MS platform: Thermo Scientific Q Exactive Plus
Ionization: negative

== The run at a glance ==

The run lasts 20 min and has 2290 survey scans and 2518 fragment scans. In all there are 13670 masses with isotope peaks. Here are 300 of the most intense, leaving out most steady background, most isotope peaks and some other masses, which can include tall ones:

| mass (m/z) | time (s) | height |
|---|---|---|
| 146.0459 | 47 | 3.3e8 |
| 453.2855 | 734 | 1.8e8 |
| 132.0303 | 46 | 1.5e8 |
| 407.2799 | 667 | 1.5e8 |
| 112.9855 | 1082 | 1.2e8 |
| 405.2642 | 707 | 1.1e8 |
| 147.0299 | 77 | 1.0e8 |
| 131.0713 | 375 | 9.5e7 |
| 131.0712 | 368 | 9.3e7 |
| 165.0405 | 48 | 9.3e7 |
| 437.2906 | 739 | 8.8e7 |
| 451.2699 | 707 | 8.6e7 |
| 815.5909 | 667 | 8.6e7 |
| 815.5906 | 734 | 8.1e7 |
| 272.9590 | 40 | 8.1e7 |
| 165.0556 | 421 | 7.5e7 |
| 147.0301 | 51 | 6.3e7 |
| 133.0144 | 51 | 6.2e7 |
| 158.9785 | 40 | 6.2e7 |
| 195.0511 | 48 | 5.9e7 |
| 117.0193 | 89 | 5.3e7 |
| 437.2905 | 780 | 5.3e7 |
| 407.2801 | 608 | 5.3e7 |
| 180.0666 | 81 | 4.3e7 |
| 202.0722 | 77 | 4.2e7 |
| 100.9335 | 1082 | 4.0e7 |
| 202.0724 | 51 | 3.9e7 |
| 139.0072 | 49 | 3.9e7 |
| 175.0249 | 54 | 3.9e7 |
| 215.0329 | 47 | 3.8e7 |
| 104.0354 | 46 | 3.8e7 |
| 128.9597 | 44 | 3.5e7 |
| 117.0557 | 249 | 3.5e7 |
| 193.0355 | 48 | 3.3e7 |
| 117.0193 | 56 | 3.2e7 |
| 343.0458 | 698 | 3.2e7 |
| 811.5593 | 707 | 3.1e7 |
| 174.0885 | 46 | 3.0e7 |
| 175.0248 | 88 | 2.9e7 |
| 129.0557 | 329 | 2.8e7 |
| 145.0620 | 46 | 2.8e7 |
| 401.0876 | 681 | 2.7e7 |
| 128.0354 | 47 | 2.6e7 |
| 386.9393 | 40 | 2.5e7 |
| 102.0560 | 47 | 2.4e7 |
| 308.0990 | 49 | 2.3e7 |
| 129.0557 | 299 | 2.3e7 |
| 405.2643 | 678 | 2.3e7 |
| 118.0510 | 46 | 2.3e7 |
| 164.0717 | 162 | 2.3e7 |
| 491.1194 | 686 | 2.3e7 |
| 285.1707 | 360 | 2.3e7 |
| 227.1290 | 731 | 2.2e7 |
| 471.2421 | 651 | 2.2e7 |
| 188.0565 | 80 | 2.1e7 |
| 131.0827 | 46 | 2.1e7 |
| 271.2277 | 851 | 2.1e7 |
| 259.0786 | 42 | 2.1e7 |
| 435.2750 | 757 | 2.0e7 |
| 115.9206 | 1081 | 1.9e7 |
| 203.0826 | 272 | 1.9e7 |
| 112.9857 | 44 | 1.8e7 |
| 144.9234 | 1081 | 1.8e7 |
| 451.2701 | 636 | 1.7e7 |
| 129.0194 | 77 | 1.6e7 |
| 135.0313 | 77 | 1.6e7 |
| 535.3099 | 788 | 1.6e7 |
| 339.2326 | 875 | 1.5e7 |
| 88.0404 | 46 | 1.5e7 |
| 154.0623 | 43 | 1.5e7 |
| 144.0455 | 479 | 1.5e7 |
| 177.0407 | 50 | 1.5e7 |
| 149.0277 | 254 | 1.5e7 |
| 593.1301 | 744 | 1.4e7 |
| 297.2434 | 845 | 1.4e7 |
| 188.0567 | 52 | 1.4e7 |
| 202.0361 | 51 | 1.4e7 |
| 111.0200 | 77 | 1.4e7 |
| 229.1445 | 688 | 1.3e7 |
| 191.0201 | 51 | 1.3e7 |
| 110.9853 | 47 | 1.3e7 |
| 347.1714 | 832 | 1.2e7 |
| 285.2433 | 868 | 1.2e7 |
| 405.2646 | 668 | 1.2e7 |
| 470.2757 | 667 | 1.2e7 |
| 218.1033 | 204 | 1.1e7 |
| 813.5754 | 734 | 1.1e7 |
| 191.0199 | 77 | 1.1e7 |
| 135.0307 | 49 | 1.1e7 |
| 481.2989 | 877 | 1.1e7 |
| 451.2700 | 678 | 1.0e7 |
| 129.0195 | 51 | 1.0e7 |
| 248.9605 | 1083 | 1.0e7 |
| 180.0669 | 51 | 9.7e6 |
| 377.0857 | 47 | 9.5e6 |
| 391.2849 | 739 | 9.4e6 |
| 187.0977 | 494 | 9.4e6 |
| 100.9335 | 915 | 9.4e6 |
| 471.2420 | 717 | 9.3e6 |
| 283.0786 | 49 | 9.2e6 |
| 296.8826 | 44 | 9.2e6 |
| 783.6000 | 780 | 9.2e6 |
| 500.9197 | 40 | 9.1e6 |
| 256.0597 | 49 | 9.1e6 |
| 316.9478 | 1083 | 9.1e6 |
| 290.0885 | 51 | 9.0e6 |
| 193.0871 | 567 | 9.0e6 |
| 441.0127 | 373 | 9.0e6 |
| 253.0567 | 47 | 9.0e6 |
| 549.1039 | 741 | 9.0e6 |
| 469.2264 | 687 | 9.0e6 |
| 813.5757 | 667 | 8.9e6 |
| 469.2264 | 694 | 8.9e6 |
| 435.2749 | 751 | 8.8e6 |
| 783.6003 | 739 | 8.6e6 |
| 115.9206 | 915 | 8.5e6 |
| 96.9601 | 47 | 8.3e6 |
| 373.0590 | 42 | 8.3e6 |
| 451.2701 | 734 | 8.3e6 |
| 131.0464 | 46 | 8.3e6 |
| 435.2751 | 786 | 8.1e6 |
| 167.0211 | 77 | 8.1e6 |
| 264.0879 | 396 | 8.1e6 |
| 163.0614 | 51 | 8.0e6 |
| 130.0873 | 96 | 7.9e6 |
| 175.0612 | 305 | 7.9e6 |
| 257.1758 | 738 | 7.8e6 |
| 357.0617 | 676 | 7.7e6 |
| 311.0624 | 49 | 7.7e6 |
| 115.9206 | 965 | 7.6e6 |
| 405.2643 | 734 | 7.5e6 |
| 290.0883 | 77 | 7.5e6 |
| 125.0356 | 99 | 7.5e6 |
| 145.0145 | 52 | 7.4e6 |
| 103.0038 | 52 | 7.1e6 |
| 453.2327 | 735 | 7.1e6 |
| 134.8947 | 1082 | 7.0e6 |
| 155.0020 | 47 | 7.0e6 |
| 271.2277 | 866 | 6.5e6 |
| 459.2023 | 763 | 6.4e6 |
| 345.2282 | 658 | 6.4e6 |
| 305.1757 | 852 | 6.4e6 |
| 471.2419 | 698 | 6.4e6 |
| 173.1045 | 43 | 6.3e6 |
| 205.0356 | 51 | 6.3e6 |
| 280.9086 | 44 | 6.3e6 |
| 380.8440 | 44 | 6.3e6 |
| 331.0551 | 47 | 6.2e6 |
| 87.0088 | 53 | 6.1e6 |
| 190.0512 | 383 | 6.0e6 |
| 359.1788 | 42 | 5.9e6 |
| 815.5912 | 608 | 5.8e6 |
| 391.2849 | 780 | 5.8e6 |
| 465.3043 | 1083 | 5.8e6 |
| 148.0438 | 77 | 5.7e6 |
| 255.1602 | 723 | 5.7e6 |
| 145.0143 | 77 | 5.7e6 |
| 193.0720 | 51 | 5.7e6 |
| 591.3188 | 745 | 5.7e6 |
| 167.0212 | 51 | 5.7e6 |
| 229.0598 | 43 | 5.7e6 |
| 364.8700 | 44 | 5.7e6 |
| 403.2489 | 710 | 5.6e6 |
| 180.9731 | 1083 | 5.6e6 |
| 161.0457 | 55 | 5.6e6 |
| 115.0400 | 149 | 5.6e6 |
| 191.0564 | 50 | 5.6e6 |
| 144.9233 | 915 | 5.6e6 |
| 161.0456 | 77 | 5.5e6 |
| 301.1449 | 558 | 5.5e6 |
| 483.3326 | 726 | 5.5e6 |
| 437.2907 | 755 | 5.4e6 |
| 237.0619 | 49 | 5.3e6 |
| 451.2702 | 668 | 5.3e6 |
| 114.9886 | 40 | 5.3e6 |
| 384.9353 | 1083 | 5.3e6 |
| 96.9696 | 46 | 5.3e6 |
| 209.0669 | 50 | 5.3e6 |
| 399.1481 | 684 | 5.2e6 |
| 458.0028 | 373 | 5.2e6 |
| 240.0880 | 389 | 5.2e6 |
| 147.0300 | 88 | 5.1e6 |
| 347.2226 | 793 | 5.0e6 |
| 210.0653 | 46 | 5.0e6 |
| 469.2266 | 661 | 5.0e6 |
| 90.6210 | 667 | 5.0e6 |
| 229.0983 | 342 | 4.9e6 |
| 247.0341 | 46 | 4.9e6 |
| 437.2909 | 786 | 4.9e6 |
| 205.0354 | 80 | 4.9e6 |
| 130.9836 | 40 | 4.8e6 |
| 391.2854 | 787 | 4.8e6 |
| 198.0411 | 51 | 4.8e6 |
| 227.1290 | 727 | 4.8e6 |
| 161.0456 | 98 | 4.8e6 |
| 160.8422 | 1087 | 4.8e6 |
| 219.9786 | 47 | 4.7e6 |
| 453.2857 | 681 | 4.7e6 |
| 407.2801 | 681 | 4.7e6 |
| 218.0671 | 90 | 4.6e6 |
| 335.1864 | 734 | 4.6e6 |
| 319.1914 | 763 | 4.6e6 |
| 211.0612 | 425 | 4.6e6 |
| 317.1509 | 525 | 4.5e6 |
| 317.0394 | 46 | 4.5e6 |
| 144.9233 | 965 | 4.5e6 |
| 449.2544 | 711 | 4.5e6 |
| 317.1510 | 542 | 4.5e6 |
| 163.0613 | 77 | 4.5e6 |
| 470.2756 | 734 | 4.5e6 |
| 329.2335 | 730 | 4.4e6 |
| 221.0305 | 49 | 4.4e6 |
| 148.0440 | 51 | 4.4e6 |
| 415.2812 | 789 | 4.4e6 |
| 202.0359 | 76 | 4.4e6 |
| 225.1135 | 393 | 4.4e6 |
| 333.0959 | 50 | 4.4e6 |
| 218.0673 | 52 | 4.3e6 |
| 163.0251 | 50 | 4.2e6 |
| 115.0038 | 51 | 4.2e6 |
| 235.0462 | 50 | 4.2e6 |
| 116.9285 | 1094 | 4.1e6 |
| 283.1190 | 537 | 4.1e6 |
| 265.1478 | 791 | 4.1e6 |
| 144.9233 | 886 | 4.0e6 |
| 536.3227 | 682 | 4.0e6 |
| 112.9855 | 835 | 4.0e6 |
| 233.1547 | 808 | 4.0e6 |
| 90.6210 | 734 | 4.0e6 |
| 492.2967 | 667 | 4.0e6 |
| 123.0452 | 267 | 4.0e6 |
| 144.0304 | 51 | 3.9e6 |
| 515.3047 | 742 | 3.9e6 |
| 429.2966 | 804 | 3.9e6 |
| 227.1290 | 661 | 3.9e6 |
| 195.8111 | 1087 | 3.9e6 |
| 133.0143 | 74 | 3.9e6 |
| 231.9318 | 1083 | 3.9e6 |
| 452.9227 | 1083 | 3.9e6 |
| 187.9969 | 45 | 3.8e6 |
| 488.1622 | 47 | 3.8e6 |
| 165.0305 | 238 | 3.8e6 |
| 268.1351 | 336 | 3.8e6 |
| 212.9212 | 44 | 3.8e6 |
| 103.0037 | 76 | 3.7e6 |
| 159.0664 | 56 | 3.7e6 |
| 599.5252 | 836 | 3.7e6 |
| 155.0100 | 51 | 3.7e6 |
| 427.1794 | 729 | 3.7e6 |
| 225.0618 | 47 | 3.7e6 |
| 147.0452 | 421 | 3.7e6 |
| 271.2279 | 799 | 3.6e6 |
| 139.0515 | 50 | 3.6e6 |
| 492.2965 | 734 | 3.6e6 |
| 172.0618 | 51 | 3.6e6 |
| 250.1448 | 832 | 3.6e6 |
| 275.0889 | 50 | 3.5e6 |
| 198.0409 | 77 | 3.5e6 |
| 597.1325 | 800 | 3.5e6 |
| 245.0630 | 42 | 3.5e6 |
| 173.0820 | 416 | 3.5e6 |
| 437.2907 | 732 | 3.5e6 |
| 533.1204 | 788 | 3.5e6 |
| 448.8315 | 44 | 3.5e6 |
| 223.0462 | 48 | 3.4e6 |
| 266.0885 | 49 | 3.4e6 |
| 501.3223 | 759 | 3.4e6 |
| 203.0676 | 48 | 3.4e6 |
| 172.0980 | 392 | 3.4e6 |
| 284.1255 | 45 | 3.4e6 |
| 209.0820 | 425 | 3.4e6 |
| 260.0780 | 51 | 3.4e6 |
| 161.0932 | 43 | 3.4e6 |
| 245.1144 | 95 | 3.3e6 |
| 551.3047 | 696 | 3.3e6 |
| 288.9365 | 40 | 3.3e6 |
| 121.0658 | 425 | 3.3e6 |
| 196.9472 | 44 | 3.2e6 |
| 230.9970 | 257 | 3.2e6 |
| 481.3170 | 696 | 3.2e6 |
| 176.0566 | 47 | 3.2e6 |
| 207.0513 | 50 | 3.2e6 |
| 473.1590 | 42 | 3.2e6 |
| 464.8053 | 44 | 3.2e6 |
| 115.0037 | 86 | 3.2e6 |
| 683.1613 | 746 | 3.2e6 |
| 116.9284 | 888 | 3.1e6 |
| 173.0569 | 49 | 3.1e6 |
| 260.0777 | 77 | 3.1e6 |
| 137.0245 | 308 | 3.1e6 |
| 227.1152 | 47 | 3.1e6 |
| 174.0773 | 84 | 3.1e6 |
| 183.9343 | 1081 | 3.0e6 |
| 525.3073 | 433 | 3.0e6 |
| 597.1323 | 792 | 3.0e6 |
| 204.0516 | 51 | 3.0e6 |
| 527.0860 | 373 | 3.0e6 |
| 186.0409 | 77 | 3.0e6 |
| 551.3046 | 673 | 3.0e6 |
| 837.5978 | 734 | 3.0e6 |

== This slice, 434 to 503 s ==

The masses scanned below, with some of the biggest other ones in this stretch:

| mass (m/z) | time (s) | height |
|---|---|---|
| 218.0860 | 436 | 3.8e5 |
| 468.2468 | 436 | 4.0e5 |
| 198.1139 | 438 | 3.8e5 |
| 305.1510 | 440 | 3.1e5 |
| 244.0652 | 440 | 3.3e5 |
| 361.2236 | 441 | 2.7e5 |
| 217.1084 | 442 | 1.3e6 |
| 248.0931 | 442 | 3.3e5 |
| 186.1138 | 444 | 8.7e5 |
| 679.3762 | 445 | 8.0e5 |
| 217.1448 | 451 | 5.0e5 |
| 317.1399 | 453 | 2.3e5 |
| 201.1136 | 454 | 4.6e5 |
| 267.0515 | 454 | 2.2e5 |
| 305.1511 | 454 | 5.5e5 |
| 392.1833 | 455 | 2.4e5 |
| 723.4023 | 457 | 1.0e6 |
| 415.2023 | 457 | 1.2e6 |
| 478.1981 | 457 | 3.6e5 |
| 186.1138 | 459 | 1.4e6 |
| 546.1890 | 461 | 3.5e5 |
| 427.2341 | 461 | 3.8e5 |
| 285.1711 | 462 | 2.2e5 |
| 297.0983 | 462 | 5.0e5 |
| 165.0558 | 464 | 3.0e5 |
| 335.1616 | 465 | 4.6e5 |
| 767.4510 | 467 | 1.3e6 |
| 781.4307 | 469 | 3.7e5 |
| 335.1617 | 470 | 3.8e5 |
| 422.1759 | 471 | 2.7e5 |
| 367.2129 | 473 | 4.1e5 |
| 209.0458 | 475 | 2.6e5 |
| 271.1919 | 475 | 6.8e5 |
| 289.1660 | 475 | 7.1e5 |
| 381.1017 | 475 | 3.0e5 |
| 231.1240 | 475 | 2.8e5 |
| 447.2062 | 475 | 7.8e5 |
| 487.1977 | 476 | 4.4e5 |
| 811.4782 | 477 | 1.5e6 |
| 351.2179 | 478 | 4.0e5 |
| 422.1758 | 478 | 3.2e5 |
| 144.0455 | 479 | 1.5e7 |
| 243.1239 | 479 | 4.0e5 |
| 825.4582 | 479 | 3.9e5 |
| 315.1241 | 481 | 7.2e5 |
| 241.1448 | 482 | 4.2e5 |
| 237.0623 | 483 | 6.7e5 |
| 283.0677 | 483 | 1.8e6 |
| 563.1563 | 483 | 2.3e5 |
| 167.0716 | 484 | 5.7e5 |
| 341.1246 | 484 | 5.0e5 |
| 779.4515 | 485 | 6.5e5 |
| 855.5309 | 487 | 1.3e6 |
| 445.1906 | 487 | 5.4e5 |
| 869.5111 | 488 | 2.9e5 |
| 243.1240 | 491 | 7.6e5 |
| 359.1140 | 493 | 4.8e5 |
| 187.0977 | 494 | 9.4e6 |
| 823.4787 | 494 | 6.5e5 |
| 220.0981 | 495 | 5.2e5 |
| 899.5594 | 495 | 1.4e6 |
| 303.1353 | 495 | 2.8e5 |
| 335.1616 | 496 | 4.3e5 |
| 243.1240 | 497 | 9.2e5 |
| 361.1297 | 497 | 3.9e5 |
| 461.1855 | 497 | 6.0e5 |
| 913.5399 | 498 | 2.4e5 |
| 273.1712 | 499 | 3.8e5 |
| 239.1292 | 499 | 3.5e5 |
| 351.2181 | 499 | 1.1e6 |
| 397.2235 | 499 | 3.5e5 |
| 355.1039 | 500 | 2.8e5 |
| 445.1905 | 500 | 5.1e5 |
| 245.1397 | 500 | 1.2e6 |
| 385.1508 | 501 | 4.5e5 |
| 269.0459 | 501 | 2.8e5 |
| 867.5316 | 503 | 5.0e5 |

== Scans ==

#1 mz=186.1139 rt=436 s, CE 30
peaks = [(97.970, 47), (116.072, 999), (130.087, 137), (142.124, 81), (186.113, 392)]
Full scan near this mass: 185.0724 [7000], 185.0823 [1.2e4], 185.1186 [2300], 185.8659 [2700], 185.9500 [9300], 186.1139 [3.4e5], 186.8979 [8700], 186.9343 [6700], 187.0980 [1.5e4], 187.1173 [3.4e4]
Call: C9H16NO3-; most likely C9H17NO3 as [M-H]-. No structure assigned.
Annotated peaks: 186.113 C9H16NO3- (precursor); 142.124 C8H16NO- (CO2 lost); 130.087 C6H12NO2- (C3H4O lost); 116.072 C5H10NO2- (C4H6O lost)

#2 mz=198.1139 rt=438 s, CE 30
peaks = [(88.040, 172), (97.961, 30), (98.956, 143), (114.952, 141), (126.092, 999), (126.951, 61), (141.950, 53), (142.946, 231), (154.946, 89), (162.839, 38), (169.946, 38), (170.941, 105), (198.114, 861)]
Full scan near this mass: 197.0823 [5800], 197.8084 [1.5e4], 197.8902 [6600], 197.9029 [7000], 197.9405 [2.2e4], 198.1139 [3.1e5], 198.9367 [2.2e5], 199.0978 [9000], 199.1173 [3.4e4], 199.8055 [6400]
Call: C10H16NO3-; most likely C10H17NO3 as [M-H]-. No structure assigned.
Annotated peaks: 198.114 C10H16NO3- (precursor); 126.092 C7H12NO- (C3H4O2 lost); 88.040 C3H6NO2-
Structure candidates for C10H17NO3 [M-H]-, most likely first: 3-(cyclohexanecarbonylamino)propanoic acid, O=C(O)CCNC(=O)C1CCCCC1, p=0.13; not listed, p=0.87

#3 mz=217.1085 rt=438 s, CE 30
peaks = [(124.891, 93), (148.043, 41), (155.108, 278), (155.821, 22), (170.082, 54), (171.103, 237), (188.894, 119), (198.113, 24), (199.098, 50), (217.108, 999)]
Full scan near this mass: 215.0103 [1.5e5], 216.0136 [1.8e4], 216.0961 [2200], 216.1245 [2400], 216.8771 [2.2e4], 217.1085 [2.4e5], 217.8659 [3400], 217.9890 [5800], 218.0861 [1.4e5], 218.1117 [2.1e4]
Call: Composition C10H17O5-; not identified further.
Annotated peaks: 217.108 C10H17O5- (precursor); 199.098 C10H15O4- (H2O lost); 171.103 C9H15O3- (CH2O2 lost); 155.108 C9H15O2- (CH2O3 lost)

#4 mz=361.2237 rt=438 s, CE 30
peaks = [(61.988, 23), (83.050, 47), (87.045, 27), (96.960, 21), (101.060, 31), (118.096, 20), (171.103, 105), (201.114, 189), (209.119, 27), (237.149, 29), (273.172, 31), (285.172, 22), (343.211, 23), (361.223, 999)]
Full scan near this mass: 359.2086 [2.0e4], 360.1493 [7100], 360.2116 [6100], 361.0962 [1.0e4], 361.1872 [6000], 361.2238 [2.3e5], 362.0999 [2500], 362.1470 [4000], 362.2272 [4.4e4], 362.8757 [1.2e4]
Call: Composition C18H33O7-; not identified further.
Annotated peaks: 361.223 C18H33O7- (precursor); 273.172 C14H25O5- (C4H8O2 lost); 201.114 C10H17O4-; 171.103 C9H15O3-; 101.060 C5H9O2-; 87.045 C4H7O2-; 83.050 C5H7O-

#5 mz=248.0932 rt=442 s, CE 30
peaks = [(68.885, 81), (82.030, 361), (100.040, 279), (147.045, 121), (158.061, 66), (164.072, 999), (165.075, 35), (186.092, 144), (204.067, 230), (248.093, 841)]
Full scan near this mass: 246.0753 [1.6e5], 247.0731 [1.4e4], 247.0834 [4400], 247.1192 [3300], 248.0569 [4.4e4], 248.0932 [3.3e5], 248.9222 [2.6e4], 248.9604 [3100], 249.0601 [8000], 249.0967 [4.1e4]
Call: C13H14NO4-; most likely C13H15NO4 as [M-H]-. No structure assigned.
Annotated peaks: 248.093 C13H14NO4- (precursor); 204.067 C11H10NO3- (C2H4O lost); 186.092 C12H12NO- (CH2O3 lost); 164.072 C9H10NO2- (C4H4O2 lost); 158.061 C10H8NO- (C3H6O3 lost); 147.045 C9H7O2-; 100.040 C4H6NO2-; 82.030 C4H4NO-
Structure candidates for C13H15NO4 [M-H]-, most likely first: O=C(C=CCO)NC(Cc1ccccc1)C(=O)O (in silico), p=0.11; not listed, p=0.89

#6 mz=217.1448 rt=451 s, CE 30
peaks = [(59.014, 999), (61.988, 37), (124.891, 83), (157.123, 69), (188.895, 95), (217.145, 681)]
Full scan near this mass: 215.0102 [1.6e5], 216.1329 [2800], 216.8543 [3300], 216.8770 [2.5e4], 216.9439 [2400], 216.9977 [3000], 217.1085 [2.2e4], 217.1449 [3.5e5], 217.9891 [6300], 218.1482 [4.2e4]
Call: Ranked ion formulas (unconfirmed): C11H21O4-, score 0.78. The first would be C11H22O4 as [M-H]-. Assuming C11H21O4-: fragments: 157.123 C9H17O2-, 59.014 C2H3O2-.

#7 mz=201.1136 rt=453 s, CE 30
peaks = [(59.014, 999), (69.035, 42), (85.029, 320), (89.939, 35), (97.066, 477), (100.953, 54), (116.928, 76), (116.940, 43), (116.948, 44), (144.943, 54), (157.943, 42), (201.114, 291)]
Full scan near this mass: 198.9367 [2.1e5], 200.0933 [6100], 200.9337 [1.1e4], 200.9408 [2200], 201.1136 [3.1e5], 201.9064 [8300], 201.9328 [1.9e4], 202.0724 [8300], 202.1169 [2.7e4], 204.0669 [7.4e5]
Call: Ion formula probably C10H17O4-.
Annotated peaks: 201.114 C10H17O4- (precursor); 97.066 C6H9O-; 85.029 C4H5O2-; 69.035 C4H5O-; 59.014 C2H3O2-

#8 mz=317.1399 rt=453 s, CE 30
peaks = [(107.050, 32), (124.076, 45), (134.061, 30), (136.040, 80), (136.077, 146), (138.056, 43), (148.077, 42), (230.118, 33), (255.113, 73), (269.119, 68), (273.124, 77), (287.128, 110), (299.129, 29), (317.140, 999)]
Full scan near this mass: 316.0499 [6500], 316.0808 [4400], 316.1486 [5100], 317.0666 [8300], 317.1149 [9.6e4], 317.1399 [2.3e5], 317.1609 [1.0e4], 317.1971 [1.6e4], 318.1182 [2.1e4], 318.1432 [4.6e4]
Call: Ion formula probably C18H21O5-.

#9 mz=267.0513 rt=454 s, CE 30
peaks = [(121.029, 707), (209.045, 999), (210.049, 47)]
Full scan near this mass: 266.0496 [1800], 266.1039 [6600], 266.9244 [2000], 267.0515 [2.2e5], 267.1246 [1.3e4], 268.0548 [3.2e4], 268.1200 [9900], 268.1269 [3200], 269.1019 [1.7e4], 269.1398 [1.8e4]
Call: C12H11O7-; most likely C12H12O7 as [M-H]-. No structure assigned. Likely class: Benzene and substituted derivatives.
Annotated peaks: 209.045 C10H9O5- (C2H2O2 lost); 121.029 C7H5O2-
Structure candidates for C12H12O7 [M-H]-, most likely first: O=C(O)COC(=O)c1ccc(C(=O)OCCO)cc1 (in silico), p=0.14; not listed, p=0.86

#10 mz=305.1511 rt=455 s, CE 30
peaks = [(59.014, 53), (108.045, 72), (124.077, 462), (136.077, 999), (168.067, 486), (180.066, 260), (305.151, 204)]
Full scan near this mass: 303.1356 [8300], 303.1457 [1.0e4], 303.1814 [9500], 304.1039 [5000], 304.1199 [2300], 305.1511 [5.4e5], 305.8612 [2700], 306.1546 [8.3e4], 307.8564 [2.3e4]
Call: Composition C16H21N2O4-; not identified further.
Annotated peaks: 305.151 C16H21N2O4- (precursor); 180.066 C9H10NO3-; 168.067 C8H10NO3-; 136.077 C8H10NO-; 124.077 C7H10NO-; 108.045 C6H6NO-; 59.014 C2H3O2-

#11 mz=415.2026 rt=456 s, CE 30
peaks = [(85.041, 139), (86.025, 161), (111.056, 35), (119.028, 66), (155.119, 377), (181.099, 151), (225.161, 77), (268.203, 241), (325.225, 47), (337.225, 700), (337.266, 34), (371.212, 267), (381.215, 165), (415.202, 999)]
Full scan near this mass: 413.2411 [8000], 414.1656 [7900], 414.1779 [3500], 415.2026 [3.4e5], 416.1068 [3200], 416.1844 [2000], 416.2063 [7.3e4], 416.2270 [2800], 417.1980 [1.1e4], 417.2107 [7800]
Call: C18H31N4O5S-; most likely C18H32N4O5S as [M-H]-. No structure assigned.
Annotated peaks: 415.202 C18H31N4O5S- (precursor); 381.215 C18H29N4O5- (H2S lost); 371.212 C17H31N4O3S- (CO2 lost); 337.225 C17H29N4O3- (CH2O2S lost); 325.225 C16H29N4O3- (C2H2O2S lost); 268.203 C14H26N3O2-; 225.161 C12H21N2O2-; 181.099 C9H13N2O2-; 155.119 C8H15N2O-; 119.028 C3H7N2OS-; 111.056 C5H7N2O-; 86.025 C3H4NO2-; 85.041 C3H5N2O-

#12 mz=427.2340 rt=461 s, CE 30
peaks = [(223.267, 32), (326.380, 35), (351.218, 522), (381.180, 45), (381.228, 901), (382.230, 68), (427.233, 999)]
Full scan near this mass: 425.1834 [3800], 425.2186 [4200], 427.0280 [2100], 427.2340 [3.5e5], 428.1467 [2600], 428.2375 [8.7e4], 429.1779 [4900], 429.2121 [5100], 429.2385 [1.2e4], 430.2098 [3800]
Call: Composition C22H35O8-; not identified further.
Annotated peaks: 427.233 C22H35O8- (precursor); 381.228 C21H33O6- (CH2O2 lost); 351.218 C20H31O5- (C2H4O3 lost)

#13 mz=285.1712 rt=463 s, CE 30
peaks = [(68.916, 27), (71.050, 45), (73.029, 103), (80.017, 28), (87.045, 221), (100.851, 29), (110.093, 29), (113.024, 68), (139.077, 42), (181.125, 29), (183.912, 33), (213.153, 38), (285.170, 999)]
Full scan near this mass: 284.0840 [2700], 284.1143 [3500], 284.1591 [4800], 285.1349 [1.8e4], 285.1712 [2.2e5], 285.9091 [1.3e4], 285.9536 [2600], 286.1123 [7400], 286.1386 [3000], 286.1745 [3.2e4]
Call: Ion formula probably C15H25O5-.
Annotated peaks: 285.170 C15H25O5- (precursor); 139.077 C8H11O2-; 113.024 C5H5O3-; 87.045 C4H7O2-; 73.029 C3H5O2-; 71.050 C4H7O-

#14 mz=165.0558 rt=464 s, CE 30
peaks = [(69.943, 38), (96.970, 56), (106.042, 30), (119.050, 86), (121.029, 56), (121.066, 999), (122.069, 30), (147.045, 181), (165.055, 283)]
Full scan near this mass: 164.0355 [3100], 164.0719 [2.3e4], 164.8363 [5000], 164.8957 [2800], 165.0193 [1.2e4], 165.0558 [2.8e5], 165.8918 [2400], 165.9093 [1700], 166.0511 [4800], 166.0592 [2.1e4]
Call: Composition C9H9O3-; not identified further.
Annotated peaks: 165.055 C9H9O3- (precursor); 147.045 C9H7O2- (H2O lost); 121.066 C8H9O- (CO2 lost); 121.029 C7H5O2- (C2H4O lost); 119.050 C8H7O- (CH2O2 lost)

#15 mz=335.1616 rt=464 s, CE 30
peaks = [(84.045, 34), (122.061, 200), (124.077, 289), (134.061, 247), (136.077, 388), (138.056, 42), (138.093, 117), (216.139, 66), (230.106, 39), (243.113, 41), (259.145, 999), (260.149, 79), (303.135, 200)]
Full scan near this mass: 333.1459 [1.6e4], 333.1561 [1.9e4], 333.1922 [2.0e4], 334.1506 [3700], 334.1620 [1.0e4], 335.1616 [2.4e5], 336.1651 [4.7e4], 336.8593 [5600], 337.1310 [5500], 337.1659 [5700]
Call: C17H23N2O5-; most likely C17H24N2O5 as [M-H]-. No structure assigned.
Annotated peaks: 303.135 C16H19N2O4- (CH4O lost); 259.145 C15H19N2O2- (C2H4O3 lost); 243.113 C14H15N2O2- (C3H8O3 lost); 216.139 C14H18NO-; 138.093 C8H12NO-; 138.056 C7H8NO2-; 136.077 C8H10NO-; 134.061 C8H8NO-; 124.077 C7H10NO-; 122.061 C7H8NO-

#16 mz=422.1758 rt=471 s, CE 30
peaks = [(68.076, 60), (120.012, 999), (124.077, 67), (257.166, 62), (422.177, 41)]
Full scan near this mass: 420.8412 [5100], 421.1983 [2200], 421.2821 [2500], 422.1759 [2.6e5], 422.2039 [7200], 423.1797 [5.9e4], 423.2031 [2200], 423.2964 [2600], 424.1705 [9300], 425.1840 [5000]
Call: C20H28N3O5S-; most likely C20H29N3O5S as [M-H]-. No structure assigned.
Annotated peaks: 422.177 C20H28N3O5S- (precursor); 257.166 C16H21N2O-; 124.077 C7H10NO-; 120.012 C3H6NO2S-

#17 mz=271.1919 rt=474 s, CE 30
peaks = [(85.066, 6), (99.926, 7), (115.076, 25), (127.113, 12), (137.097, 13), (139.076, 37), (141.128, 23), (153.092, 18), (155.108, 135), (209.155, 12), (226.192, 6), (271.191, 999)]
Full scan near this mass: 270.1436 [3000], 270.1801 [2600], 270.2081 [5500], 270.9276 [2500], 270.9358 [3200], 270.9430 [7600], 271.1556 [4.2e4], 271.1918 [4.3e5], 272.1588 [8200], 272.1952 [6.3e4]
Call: C15H27O4-; most likely C15H28O4 as [M-H]-. No structure assigned.
Annotated peaks: 271.191 C15H27O4- (precursor); 209.155 C13H21O2- (C2H6O2 lost); 155.108 C9H15O2-; 153.092 C9H13O2-; 141.128 C9H17O-; 139.076 C8H11O2-; 137.097 C9H13O-; 127.113 C8H15O-; 115.076 C6H11O2-; 85.066 C5H9O-

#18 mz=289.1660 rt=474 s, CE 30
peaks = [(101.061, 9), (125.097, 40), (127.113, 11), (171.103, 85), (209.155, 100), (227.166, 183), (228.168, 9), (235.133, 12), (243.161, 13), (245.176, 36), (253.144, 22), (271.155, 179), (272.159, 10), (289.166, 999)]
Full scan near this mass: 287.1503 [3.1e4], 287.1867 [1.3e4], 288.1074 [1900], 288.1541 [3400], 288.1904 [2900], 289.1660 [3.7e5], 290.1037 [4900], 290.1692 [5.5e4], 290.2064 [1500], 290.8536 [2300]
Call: Composition C14H25O6-; not identified further.
Annotated peaks: 289.166 C14H25O6- (precursor); 271.155 C14H23O5- (H2O lost); 253.144 C14H21O4- (2 H2O lost); 245.176 C13H25O4- (CO2 lost); 243.161 C13H23O4- (CH2O2 lost); 235.133 C14H19O3- (3 H2O lost); 227.166 C13H23O3- (CH2O3 lost); 209.155 C13H21O2- (CH4O4 lost); 171.103 C9H15O3-; 127.113 C8H15O-; 125.097 C8H13O-; 101.061 C5H9O2-

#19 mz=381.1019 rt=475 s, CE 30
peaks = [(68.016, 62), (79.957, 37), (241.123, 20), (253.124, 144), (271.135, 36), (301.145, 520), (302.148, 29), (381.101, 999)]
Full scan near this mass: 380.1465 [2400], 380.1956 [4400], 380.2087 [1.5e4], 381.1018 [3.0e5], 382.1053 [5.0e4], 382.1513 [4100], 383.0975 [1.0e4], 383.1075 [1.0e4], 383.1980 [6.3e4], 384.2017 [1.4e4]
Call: C18H21O7S-; most likely C18H22O7S as [M-H]-. No structure assigned.
Annotated peaks: 381.101 C18H21O7S- (precursor); 301.145 C18H21O4- (SO3 lost); 271.135 C17H19O3-; 253.124 C17H17O2-

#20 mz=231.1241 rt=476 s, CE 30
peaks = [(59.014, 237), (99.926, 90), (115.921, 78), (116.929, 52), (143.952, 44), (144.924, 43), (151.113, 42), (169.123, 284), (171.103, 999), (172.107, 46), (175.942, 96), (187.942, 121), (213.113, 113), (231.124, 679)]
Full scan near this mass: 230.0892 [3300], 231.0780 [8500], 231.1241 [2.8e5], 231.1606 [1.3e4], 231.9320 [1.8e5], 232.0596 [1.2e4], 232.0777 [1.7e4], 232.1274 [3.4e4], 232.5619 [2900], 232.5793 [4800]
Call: Composition C11H19O5-; not identified further.
Annotated peaks: 231.124 C11H19O5- (precursor); 213.113 C11H17O4- (H2O lost); 171.103 C9H15O3- (C2H4O2 lost); 169.123 C10H17O2- (CH2O3 lost); 151.113 C10H15O- (CH4O4 lost); 59.014 C2H3O2-

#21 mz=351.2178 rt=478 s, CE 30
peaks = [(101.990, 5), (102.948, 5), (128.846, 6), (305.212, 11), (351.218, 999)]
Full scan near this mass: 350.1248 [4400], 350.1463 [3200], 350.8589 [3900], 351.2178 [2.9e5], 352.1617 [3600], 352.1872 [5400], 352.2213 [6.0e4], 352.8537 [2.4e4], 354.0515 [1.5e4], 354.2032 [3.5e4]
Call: Composition C20H31O5-; not identified further.

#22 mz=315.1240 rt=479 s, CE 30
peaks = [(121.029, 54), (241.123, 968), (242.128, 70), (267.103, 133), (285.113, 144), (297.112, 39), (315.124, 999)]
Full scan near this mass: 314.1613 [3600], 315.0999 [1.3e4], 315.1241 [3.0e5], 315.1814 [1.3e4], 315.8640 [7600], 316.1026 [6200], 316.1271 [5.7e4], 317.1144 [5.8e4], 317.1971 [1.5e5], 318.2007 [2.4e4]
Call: C18H19O5-; most likely C18H20O5 as [M-H]-. No structure assigned.
Annotated peaks: 315.124 C18H19O5- (precursor); 297.112 C18H17O4- (H2O lost); 285.113 C17H17O4- (CH2O lost); 267.103 C17H15O3- (CH4O2 lost); 241.123 C16H17O2- (C2H2O3 lost); 121.029 C7H5O2-

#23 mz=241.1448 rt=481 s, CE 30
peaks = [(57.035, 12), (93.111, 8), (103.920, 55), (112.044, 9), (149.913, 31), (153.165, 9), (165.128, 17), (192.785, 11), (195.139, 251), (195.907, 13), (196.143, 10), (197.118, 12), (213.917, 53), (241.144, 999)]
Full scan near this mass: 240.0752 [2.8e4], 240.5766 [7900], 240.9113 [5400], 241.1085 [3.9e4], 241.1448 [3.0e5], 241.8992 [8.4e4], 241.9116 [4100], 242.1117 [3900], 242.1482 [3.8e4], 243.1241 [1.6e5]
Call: Composition C13H21O4-; not identified further.
Annotated peaks: 241.144 C13H21O4- (precursor); 197.118 C11H17O3- (C2H4O lost); 195.139 C12H19O2- (CH2O2 lost); 165.128 C11H17O- (C2H4O3 lost); 57.035 C3H5O-

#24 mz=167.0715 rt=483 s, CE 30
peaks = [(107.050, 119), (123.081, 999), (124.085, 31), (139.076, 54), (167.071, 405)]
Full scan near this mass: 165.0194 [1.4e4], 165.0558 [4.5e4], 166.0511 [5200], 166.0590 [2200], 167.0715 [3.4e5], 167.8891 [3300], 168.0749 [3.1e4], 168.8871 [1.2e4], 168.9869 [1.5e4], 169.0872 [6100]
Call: Composition C9H11O3-; not identified further.
Annotated peaks: 167.071 C9H11O3- (precursor); 139.076 C8H11O2- (CO lost); 123.081 C8H11O- (CO2 lost); 107.050 C7H7O- (C2H4O2 lost)

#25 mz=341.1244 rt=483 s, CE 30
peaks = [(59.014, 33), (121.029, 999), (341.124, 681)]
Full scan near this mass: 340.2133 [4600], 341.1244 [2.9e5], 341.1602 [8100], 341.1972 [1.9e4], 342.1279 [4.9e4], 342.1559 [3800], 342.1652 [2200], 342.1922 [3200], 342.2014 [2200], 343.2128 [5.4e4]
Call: C16H21O8-; most likely C16H22O8 as [M-H]-. No structure assigned.
Annotated peaks: 341.124 C16H21O8- (precursor); 121.029 C7H5O2-
Structure candidates for C16H22O8 [M-H]-, most likely first: O=C(O)c1ccc(C(=O)OCCOCCOCCOCCO)cc1 (in silico), p=0.15; bis[2-(2-hydroxyethoxy)ethyl] benzene-1,4-dicarboxylate, O=C(OCCOCCO)c1ccc(C(=O)OCCOCCO)cc1, p=0.05; O=C(O)c1cccc(C(=O)OCCOCCOCCOCCO)c1 (in silico), p=0.03; not listed, p=0.77

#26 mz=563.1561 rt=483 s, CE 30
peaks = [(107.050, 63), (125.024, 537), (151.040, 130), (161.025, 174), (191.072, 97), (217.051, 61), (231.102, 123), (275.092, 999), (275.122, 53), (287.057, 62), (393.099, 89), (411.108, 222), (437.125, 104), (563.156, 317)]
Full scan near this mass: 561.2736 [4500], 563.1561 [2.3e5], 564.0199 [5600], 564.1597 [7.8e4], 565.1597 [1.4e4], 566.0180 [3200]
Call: C30H27O11-; most likely C30H28O11 as [M-H]-. No structure assigned.
Annotated peaks: 563.156 C30H27O11- (precursor); 437.125 C24H21O8-; 411.108 C22H19O8-; 393.099 C22H17O7-; 275.092 C15H15O5-; 231.102 C14H15O3-; 217.051 C12H9O4-; 191.072 C11H11O3-; 161.025 C9H5O3-; 151.040 C8H7O3-; 125.024 C6H5O3-; 107.050 C7H7O-

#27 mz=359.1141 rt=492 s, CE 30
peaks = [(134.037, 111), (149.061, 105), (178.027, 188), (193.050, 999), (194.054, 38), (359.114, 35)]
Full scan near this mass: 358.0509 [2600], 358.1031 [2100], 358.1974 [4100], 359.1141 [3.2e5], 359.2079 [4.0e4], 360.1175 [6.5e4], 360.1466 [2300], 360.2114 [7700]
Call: C19H19O7-; most likely C19H20O7 as [M-H]-. No structure assigned.
Annotated peaks: 359.114 C19H19O7- (precursor); 193.050 C10H9O4-; 178.027 C9H6O4-•; 149.061 C9H9O2-; 134.037 C8H6O2-•

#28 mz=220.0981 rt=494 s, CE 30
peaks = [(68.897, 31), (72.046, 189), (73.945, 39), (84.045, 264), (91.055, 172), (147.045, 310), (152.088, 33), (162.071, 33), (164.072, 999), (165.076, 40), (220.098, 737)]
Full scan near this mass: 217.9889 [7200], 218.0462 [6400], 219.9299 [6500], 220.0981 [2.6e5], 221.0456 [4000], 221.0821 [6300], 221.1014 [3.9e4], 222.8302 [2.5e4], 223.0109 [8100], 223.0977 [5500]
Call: [M-H]- of C12H15NO3: 3-phenyl-2-(propanoylamino)propanoic acid, CCC(=O)NC(Cc1ccccc1)C(=O)O. Likely class: Carboxylic acids and derivatives.
Annotated peaks: 220.098 C12H14NO3- (precursor); 164.072 C9H10NO2- (C3H4O lost); 147.045 C9H7O2- (C3H7NO lost); 91.055 C7H7-; 84.045 C4H6NO-; 72.046 C3H6NO-
Structure candidates for C12H15NO3 [M-H]-, most likely first: 3-phenyl-2-(propanoylamino)propanoic acid, CCC(=O)NC(Cc1ccccc1)C(=O)O, p=0.93; not listed, p=0.07

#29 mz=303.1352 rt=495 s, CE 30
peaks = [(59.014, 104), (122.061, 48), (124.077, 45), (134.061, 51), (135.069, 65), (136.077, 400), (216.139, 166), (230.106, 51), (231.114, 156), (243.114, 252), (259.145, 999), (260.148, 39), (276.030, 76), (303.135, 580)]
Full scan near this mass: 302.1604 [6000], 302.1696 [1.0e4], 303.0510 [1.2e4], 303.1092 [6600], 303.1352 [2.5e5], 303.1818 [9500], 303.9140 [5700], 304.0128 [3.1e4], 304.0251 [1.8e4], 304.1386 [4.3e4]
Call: Composition C16H19N2O4-; not identified further.
Annotated peaks: 303.135 C16H19N2O4- (precursor); 259.145 C15H19N2O2- (CO2 lost); 243.114 C14H15N2O2- (C2H4O2 lost); 231.114 C13H15N2O2- (C3H4O2 lost); 216.139 C14H18NO- (C2HNO3 lost); 136.077 C8H10NO-; 134.061 C8H8NO-; 124.077 C7H10NO-; 122.061 C7H8NO-; 59.014 C2H3O2-

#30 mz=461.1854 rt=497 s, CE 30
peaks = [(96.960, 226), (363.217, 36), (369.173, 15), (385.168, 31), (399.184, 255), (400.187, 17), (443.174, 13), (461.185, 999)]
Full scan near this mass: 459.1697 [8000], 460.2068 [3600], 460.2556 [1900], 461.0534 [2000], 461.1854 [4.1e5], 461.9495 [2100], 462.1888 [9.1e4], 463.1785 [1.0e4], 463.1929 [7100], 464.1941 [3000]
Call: C21H33O9S-; most likely C21H34O9S as [M-H]-. No structure assigned.
Annotated peaks: 461.185 C21H33O9S- (precursor); 443.174 C21H31O8S- (H2O lost); 399.184 C20H31O6S- (CH2O3 lost); 385.168 C19H29O6S- (C2H4O3 lost); 369.173 C19H29O5S- (C2H4O4 lost); 363.217 C21H31O5- (H2O4S lost); 96.960 HO4S-

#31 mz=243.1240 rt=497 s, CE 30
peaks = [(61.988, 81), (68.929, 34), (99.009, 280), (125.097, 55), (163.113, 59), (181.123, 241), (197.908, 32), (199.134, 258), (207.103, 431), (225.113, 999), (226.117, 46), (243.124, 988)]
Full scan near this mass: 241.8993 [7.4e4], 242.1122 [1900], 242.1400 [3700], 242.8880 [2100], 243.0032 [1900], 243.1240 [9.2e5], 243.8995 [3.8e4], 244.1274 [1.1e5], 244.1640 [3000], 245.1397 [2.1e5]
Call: Putatively 4-Oxododecanedioic acid (C12H20O5, [M-H]-): O=C(O)CCCCCCCC(=O)CCC(=O)O Lipid shorthand: FA 12:2;O3.
Annotated peaks: 243.124 C12H19O5- (precursor); 225.113 C12H17O4- (H2O lost); 207.103 C12H15O3- (2 H2O lost); 199.134 C11H19O3- (CO2 lost); 181.123 C11H17O2- (CH2O3 lost); 163.113 C11H15O- (CH4O4 lost); 125.097 C8H13O-; 99.009 C4H3O3-

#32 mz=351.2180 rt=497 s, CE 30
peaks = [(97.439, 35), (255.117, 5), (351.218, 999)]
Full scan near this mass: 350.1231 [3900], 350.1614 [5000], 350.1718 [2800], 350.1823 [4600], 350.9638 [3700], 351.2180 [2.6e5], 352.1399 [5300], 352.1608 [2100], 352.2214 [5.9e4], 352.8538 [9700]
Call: Ion formula probably C20H31O5-. Another ion of the same compound would help confirm this.

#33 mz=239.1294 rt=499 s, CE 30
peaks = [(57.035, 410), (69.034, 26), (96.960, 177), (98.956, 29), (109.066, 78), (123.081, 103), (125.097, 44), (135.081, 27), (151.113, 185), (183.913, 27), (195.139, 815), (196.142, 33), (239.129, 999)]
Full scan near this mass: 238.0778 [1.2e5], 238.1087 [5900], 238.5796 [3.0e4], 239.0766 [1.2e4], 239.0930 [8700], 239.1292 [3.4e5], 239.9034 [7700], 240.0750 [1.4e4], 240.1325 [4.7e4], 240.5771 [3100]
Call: C13H19O4-; most likely C13H20O4 as [M-H]-. No structure assigned.
Annotated peaks: 239.129 C13H19O4- (precursor); 195.139 C12H19O2- (CO2 lost); 151.113 C10H15O- (C3H4O3 lost); 125.097 C8H13O-; 123.081 C8H11O-; 109.066 C7H9O-; 57.035 C3H5O-

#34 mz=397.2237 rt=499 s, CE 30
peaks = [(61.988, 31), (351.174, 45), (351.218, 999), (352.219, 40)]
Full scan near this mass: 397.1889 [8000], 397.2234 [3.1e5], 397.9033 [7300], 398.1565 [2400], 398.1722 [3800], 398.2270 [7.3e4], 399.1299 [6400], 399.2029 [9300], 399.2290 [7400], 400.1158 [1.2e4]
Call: Composition C21H33O7-; not identified further.
Annotated peaks: 351.218 C20H31O5- (CH2O2 lost)

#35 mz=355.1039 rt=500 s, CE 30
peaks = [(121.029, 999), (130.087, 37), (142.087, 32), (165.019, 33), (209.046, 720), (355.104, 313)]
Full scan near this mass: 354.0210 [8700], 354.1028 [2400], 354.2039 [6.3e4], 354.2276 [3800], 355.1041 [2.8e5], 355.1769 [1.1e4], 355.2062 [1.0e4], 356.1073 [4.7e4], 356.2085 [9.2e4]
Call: C16H19O9-; most likely C16H20O9 as [M-H]-. No structure assigned.
Annotated peaks: 355.104 C16H19O9- (precursor); 209.046 C10H9O5-; 121.029 C7H5O2-
Structure candidates for C16H20O9 [M-H]-, most likely first: O=C(O)COCCOCCOC(=O)c1ccc(C(=O)OCCO)cc1 (in silico), p=0.14; not listed, p=0.86

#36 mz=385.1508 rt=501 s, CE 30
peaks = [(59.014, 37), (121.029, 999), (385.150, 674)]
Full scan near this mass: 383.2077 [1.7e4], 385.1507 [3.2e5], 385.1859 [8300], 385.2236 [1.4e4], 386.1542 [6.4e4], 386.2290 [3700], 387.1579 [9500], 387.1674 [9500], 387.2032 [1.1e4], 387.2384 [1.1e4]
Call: C18H25O9-; most likely C18H26O9 as [M-H]-. No structure assigned.
Annotated peaks: 385.150 C18H25O9- (precursor); 121.029 C7H5O2-
Structure candidates for C18H26O9 [M-H]-, most likely first: O=C(O)c1ccc(C(=O)OCCOCCOCCOCCOCCO)cc1 (in silico), p=0.11; O=C(O)c1ccccc1C(=O)OCCOCCOCCOCCOCCO (in silico), p=0.07; O=C(OCCOCCO)c1ccccc1C(=O)OCCOCCOCCO, p=0.03; not listed, p=0.79

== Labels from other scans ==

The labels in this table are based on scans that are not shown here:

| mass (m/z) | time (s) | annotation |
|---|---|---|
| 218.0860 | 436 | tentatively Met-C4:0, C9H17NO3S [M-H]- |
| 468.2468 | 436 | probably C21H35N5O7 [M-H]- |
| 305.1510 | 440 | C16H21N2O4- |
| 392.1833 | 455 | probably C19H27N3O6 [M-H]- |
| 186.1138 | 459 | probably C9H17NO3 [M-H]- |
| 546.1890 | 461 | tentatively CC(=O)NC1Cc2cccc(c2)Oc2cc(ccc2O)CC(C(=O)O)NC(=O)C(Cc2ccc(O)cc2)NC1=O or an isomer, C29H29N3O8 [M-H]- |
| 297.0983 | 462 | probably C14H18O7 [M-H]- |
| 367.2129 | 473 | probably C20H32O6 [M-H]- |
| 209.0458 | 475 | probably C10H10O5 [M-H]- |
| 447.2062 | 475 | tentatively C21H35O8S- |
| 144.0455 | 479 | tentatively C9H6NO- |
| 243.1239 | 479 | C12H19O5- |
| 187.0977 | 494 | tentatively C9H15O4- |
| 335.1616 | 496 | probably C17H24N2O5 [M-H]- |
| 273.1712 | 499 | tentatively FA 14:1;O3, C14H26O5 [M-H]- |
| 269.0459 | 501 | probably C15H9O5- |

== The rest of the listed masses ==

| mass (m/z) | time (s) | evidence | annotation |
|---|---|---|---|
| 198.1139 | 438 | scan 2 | probably C10H17NO3 [M-H]- |
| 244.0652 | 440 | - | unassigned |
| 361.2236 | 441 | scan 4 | C18H33O7- |
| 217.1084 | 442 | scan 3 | C10H17O5- |
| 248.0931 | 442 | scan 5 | probably C13H15NO4 [M-H]- |
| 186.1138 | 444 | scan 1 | probably C9H17NO3 [M-H]- |
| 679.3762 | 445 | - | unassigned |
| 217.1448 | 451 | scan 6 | unassigned |
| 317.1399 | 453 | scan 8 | tentatively C18H21O5- |
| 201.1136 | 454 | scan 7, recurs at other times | tentatively C10H17O4- (perhaps background, or a peak's tail) |
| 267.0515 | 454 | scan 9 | probably C12H12O7 [M-H]- |
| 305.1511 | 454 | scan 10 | C16H21N2O4- |
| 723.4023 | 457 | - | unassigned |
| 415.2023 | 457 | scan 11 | probably C18H32N4O5S [M-H]- |
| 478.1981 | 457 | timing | probably [M+NO3]- of the molecule that gives 415.2023 (C18H32N4O5S) |
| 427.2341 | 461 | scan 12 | C22H35O8- |
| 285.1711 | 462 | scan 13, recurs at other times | tentatively C15H25O5- (perhaps background, or a peak's tail) |
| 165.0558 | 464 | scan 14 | C9H9O3- |
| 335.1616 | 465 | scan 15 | probably C17H24N2O5 [M-H]- |
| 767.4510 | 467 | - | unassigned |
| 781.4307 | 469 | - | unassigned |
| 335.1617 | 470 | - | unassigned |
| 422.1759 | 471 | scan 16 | probably C20H29N3O5S [M-H]- |
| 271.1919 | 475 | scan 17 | probably C15H28O4 [M-H]- |
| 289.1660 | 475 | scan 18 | C14H25O6- |
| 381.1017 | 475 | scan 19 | probably C18H22O7S [M-H]- |
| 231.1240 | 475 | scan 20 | C11H19O5- |
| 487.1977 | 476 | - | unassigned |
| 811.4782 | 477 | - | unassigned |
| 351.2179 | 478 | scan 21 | probably C20H31O5- |
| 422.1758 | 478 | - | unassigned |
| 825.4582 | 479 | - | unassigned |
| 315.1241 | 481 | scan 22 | probably C18H20O5 [M-H]- |
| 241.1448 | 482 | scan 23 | C13H21O4- |
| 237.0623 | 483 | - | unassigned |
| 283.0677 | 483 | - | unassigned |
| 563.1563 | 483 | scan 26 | probably C30H28O11 [M-H]- |
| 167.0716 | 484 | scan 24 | C9H11O3- |
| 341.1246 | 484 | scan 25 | probably C16H22O8 [M-H]- |
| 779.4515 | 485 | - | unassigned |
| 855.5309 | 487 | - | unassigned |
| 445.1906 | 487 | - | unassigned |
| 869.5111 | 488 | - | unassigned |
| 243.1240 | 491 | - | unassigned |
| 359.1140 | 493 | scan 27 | probably C19H20O7 [M-H]- |
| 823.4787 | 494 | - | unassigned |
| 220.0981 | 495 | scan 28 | 3-phenyl-2-(propanoylamino)propanoic acid, C12H15NO3 [M-H]- |
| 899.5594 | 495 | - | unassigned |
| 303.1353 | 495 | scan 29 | C16H19N2O4- |
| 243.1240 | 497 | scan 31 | putatively 4-Oxododecanedioic acid, C12H20O5 [M-H]- |
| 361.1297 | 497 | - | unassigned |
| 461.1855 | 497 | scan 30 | probably C21H34O9S [M-H]- |
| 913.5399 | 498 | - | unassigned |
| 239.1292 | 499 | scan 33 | probably C13H20O4 [M-H]- |
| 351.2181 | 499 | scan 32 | tentatively C20H31O5- |
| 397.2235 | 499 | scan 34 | C21H33O7- |
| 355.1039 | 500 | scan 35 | probably C16H20O9 [M-H]- |
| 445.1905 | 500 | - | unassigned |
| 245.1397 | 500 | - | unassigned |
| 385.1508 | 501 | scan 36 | probably C18H26O9 [M-H]- |
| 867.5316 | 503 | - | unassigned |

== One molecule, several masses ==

- At 457 s, 2 masses probably come from one molecule, C18H32N4O5S: 415.2023 [M-H]- and 478.1981 [M+NO3]-.